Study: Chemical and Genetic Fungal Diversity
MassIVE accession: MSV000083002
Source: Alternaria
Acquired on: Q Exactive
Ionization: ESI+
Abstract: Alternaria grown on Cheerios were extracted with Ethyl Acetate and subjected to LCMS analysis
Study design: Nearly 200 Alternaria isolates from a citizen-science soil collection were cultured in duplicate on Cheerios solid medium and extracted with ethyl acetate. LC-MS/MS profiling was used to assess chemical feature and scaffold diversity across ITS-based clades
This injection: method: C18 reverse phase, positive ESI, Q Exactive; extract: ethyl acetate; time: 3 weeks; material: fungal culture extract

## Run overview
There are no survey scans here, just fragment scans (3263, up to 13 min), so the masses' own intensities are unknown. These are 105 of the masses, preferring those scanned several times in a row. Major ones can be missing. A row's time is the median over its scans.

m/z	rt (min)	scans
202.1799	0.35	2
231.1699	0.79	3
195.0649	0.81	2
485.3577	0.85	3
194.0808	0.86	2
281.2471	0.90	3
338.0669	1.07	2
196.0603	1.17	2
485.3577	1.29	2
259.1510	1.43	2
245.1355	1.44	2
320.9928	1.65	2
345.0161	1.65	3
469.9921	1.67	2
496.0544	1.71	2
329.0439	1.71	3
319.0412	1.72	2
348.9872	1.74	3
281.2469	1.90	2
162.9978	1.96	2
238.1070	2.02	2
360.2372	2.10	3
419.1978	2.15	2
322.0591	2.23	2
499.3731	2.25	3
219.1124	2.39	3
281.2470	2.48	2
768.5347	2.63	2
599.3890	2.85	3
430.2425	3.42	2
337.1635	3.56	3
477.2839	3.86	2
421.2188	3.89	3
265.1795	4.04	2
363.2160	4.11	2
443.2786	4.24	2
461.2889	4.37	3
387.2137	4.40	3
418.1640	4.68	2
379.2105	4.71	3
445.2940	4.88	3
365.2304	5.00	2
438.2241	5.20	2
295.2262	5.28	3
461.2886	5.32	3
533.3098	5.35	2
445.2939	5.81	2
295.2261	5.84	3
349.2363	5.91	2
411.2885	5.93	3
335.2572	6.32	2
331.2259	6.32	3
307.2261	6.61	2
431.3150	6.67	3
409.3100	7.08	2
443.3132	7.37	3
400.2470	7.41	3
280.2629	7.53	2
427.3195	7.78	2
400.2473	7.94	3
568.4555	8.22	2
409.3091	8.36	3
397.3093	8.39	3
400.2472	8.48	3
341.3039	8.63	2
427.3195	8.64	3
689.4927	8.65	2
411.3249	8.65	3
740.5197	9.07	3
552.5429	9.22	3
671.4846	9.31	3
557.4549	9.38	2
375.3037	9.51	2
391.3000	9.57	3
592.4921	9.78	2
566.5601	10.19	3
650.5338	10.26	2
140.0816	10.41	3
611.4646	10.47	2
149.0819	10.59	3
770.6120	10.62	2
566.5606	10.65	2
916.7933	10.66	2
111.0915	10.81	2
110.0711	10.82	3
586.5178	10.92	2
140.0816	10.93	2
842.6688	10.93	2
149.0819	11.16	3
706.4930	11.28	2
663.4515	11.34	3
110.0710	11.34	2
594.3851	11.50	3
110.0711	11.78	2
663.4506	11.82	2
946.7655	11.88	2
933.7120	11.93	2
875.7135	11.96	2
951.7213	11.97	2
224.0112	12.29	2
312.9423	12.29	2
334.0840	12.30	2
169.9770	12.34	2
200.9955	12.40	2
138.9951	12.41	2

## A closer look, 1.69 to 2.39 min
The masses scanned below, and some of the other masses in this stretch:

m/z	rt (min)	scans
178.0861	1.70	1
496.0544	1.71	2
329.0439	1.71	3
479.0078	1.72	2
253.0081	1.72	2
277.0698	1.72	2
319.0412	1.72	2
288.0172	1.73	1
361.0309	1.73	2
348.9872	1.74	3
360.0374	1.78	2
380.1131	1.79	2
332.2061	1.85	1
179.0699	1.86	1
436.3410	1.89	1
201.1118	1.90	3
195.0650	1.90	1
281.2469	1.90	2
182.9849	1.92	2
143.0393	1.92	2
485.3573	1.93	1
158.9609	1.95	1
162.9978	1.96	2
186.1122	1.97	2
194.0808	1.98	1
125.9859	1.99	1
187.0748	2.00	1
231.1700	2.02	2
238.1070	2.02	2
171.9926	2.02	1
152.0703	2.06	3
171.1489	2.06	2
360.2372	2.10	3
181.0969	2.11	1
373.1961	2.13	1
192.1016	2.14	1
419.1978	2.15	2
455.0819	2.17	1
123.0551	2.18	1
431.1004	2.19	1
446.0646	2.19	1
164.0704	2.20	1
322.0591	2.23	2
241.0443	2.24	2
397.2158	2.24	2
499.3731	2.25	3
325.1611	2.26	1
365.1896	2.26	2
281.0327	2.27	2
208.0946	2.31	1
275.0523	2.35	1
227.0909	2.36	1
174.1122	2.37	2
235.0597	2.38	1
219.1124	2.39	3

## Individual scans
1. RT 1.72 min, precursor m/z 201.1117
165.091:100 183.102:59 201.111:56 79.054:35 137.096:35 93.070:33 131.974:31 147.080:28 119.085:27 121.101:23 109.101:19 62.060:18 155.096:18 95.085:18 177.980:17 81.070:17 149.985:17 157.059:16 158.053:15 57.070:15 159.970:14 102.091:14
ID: Ion C10H17O4+, likely [M+H]+ of C10H16O4; structure open.
Annotated peaks: 57.070 = C4H9+ | 79.054 = C6H7+ | 81.070 = C6H9+ | 93.070 = C7H9+ | 95.085 = C7H11+ | 109.101 = C8H13+ | 119.085 = C9H11+ | 137.096 = C9H13O+ | 147.080 = C10H11O+ | 165.091 = C10H13O2+ | 201.111 = C10H17O4+ precursor

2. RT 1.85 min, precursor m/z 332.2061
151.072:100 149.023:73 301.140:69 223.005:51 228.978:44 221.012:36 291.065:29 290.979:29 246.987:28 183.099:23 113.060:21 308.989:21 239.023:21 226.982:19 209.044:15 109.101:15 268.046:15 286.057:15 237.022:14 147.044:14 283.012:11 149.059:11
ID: Best ion formula, uncertain: C16H30NO6+. A better scan would help confirm this. Much of the strong signal is not assigned to this ion.

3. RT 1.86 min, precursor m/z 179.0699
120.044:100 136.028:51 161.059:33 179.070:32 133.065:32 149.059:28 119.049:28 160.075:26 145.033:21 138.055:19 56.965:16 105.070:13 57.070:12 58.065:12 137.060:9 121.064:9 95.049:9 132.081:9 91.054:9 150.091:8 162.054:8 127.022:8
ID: Ion C10H11O3+, likely [M+H]+ of C10H10O3; structure open.

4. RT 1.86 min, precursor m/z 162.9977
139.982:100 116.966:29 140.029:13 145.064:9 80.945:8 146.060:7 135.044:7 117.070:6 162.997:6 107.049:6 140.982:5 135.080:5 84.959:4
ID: Likely inorganic or metal-containing ion. A better scan would help confirm this.

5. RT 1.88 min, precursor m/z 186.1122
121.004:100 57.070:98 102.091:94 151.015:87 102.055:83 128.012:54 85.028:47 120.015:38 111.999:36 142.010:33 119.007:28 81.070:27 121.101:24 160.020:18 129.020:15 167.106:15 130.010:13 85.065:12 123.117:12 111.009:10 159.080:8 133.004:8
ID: The ion is C9H16NO3+. Much of the strong signal is not assigned to this ion.

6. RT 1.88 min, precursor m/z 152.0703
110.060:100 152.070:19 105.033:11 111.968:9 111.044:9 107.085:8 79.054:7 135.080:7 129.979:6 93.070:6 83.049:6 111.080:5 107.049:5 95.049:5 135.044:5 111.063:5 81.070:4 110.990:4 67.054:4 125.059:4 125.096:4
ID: [M+H]+ of C8H9NO2; best candidate, uncertain: Acetaminophen, CC(=O)Nc1ccc(O)cc1.
Annotated peaks: 67.054 = C5H7+ | 79.054 = C6H7+ | 81.070 = C6H9+ | 83.049 = C5H7O+ | 93.070 = C7H9+ | 95.049 = C6H7O+ | 105.033 = C7H5O+ | 107.049 = C7H7O+ | 110.060 = C6H8NO+ | 111.044 = C6H7O2+ | 125.059 = C7H9O2+ | 135.044 = C8H7O2+ | 152.070 = C8H10NO2+ precursor
Structure candidates for C8H9NO2 [M+H]+, most likely first: Acetaminophen, CC(=O)Nc1ccc(O)cc1 50% | 3-Acetamidophenol, CC(=O)Nc1cccc(O)c1 13% | N-(6-oxocyclohexa-1,4-dien-1-yl)acetamide, CC(=O)NC1=CCC=CC1=O 3% | none of these 34%

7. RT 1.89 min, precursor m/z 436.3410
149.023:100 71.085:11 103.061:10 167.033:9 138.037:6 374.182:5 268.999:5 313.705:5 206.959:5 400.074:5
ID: Ion C26H46NO4+, likely [M+NH4]+ of C26H42O4; structure open. Class: Benzene and substituted derivatives. A better scan would help confirm this.
Annotated peaks: 71.085 = C5H11+ | 149.023 = C8H5O3+ | 167.033 = C8H7O4+
Structure candidates for C26H42O4 [M+NH4]+, most likely first: Diisononyl phthalate, CC(C)CCCCCCOC(=O)c1ccccc1C(=O)OCCCCCCC(C)C 42% | Bis(3,5,5-trimethylhexyl) phthalate, CC(CCOC(=O)c1ccccc1C(=O)OCCC(C)CC(C)(C)C)CC(C)(C)C 5% | bis(3,5,5-trimethylhexyl) benzene-1,4-dicarboxylate, CC(CCOC(=O)c1ccc(C(=O)OCCC(C)CC(C)(C)C)cc1)CC(C)(C)C 4% | bis(3,5,5-trimethylhexyl) benzene-1,3-dicarboxylate, CC(CCOC(=O)c1cccc(C(=O)OCCC(C)CC(C)(C)C)c1)CC(C)(C)C 3% | bis(7-methyloctyl) benzene-1,4-dicarboxylate, CC(C)CCCCCCOC(=O)c1ccc(C(=O)OCCCCCCC(C)C)cc1 3% | none of these 43%

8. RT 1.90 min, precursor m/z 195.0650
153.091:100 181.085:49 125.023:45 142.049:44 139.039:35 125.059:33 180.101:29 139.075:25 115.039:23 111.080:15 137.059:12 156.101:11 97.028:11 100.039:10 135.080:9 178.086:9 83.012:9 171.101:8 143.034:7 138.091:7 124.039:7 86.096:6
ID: Ion C10H11O4+, likely [M+H]+ of C10H10O4; structure open. Much of the strong signal is not assigned to this ion.

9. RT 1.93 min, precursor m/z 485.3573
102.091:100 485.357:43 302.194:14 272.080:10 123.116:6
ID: [M+H]+ of C26H48N2O6, probably CC1(C)CC(OC(=O)CCC(=O)OC2CC(C)(C)N(CCO)C(C)(C)C2)CC(C)(C)N1CCO.
Annotated peaks: 102.091 = C5H12NO+ | 123.116 = C9H15+ | 485.357 = C26H49N2O6+ precursor
Structure candidates for C26H48N2O6 [M+H]+, most likely first: CC1(C)CC(OC(=O)CCC(=O)OC2CC(C)(C)N(CCO)C(C)(C)C2)CC(C)(C)N1CCO 71% | CCON1C(C)(C)CC(OC(=O)CCC(=O)OC2CC(C)(C)N(OCC)C(C)(C)C2)CC1(C)C 4% | none of these 25%

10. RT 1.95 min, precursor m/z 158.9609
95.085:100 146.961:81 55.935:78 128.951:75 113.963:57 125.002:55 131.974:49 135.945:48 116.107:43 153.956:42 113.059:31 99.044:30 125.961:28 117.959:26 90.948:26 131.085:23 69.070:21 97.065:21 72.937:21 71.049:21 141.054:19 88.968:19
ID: Likely iron adduct ion: FeC3H5NO3+.

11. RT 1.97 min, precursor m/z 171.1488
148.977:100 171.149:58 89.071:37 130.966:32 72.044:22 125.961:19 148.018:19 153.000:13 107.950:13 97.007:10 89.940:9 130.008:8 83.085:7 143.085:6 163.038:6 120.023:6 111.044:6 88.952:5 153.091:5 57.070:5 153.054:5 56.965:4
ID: Best ion formula, uncertain: C9H19N2O+. Much of the strong signal is not assigned to this ion.

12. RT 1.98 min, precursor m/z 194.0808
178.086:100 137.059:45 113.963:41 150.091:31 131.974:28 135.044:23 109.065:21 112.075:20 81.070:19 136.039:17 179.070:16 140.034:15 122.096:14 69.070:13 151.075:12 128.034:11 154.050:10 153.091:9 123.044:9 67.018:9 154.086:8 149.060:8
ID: The ion is C10H12NO3+. A better scan would help confirm this.
Annotated peaks: 67.018 = C4H3O+ | 69.070 = C5H9+ | 81.070 = C6H9+ | 109.065 = C7H9O+ | 112.075 = C6H10NO+ | 122.096 = C8H12N+ | 123.044 = C7H7O2+ | 128.034 = C5H6NO3+ | 135.044 = C8H7O2+ | 136.039 = C7H6NO2+ | 137.059 = C8H9O2+ | 140.034 = C6H6NO3+ | 149.060 = C9H9O2+ | 150.091 = C9H12NO+ | 151.075 = C9H11O2+ | 154.050 = C7H8NO3+

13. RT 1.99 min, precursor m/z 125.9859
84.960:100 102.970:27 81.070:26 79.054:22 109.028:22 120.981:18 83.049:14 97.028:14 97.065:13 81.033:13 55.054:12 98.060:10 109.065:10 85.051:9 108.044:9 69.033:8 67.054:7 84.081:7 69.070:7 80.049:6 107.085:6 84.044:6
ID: Not annotated.

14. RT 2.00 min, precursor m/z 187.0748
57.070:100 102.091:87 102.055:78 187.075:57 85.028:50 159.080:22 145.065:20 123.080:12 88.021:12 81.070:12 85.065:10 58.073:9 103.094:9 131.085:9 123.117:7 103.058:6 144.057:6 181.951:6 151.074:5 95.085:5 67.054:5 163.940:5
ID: Best ion formula, uncertain: C12H11O2+.

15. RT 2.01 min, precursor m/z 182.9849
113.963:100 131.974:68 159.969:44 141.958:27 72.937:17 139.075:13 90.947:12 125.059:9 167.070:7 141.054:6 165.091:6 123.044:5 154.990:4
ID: Likely inorganic or metal-containing ion.

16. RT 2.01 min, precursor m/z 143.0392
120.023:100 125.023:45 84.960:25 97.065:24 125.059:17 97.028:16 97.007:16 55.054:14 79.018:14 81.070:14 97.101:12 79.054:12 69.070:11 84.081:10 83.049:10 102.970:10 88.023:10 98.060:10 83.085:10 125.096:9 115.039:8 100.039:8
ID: Small ions: 98.060 C5H8NO+, 97.065 C6H9O+, 83.049 C5H7O+, 81.070 C6H9+, 79.054 C6H7+, 69.070 C5H9+, 55.054 C4H7+.

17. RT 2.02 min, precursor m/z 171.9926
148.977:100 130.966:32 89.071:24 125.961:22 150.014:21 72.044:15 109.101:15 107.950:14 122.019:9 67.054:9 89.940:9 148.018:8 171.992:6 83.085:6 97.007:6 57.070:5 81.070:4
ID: Likely inorganic or metal-containing ion.

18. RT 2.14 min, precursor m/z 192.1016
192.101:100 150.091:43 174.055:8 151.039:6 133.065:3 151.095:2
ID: The ion is C11H14NO2+.
Annotated peaks: 133.065 = C9H9O+ | 150.091 = C9H12NO+ | 192.101 = C11H14NO2+ precursor

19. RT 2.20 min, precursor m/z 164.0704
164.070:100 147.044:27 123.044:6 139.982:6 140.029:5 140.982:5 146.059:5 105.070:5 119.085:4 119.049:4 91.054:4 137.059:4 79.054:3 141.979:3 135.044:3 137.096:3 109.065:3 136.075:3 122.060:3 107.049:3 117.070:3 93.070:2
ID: The ion is C9H10NO2+.
Annotated peaks: 79.054 = C6H7+ | 91.054 = C7H7+ | 93.070 = C7H9+ | 105.070 = C8H9+ | 107.049 = C7H7O+ | 109.065 = C7H9O+ | 119.049 = C8H7O+ | 122.060 = C7H8NO+ | 123.044 = C7H7O2+ | 135.044 = C8H7O2+ | 136.075 = C8H10NO+ | 137.059 = C8H9O2+ | 146.059 = C9H8NO+ | 147.044 = C9H7O2+ | 164.070 = C9H10NO2+ precursor
Structure candidates for C9H9NO2 [M+H]+, most likely first: 3-(4-hydroxyphenyl)prop-2-enamide, NC(=O)C=Cc1ccc(O)cc1 21% | none of these 79%

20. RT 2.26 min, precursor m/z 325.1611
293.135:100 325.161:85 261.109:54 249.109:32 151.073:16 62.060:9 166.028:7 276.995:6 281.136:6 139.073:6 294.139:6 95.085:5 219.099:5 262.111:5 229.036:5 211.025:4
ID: Best ion formula, uncertain: C15H26NaO6+.
Annotated peaks: 95.085 = C7H11+ | 139.073 = C6H12NaO2+ | 151.073 = C7H12NaO2+ | 219.099 = C11H16NaO3+ | 249.109 = C12H18NaO4+ | 281.136 = C13H22NaO5+ | 293.135 = C14H22NaO5+ | 325.161 = C15H26NaO6+ precursor

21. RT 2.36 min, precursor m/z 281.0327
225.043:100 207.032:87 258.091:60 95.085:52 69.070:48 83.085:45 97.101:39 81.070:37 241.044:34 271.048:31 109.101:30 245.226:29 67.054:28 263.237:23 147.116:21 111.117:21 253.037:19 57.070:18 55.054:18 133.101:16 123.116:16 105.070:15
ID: Likely metal adduct ion.

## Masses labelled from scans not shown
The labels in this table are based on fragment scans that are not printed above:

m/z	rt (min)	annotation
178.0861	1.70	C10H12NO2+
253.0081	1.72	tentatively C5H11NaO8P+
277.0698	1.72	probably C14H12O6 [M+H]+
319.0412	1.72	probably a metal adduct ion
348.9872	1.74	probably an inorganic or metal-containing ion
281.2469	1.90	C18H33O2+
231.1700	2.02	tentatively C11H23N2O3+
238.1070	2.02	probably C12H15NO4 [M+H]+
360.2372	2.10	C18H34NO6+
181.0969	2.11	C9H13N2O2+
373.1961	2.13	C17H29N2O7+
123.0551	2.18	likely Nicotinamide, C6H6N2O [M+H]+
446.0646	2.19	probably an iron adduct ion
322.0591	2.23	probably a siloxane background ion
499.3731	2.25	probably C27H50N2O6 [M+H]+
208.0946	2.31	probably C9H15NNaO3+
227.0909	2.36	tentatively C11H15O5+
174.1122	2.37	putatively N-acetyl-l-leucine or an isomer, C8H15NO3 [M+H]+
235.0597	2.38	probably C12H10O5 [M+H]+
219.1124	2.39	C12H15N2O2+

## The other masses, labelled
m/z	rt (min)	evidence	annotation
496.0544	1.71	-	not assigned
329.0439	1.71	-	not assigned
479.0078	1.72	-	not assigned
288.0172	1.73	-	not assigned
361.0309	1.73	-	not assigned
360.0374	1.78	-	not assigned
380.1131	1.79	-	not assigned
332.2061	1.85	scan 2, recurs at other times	tentatively C16H30NO6+ (the spectrum may be mixed) (perhaps background, or a peak's tail)
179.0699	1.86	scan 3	probably C10H10O3 [M+H]+
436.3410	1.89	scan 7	probably C26H42O4 [M+NH4]+
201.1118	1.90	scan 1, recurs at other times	probably C10H16O4 [M+H]+ (perhaps background, or a peak's tail)
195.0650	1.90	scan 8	probably C10H10O4 [M+H]+ (the spectrum may be mixed)
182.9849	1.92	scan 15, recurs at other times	probably an inorganic or metal-containing ion (perhaps background, or a peak's tail)
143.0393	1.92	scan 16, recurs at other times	not assigned (perhaps background, or a peak's tail)
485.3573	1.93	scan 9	likely CC1(C)CC(OC(=O)CCC(=O)OC2CC(C)(C)N(CCO)C(C)(C)C2)CC(C)(C)N1CCO, C26H48N2O6 [M+H]+, usually a lab contaminant
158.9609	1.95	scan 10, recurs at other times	probably an iron adduct ion (perhaps background, or a peak's tail)
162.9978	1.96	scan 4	probably an inorganic or metal-containing ion
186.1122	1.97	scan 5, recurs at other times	probably C9H16NO3+ (the spectrum may be mixed) (perhaps background, or a peak's tail)
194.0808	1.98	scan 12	probably C10H12NO3+
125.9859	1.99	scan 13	not assigned
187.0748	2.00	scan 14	tentatively C12H11O2+
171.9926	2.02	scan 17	probably an inorganic or metal-containing ion
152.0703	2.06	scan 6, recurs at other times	tentatively Acetaminophen, C8H9NO2 [M+H]+ (perhaps background, or a peak's tail)
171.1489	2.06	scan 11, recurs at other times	tentatively C9H19N2O+ (the spectrum may be mixed) (perhaps background, or a peak's tail)
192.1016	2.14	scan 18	C11H14NO2+
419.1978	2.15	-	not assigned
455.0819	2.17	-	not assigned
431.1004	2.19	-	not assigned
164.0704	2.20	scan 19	C9H10NO2+
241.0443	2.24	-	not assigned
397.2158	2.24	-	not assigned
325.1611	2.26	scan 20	tentatively C15H26NaO6+
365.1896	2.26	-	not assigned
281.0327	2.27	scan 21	probably a metal adduct ion
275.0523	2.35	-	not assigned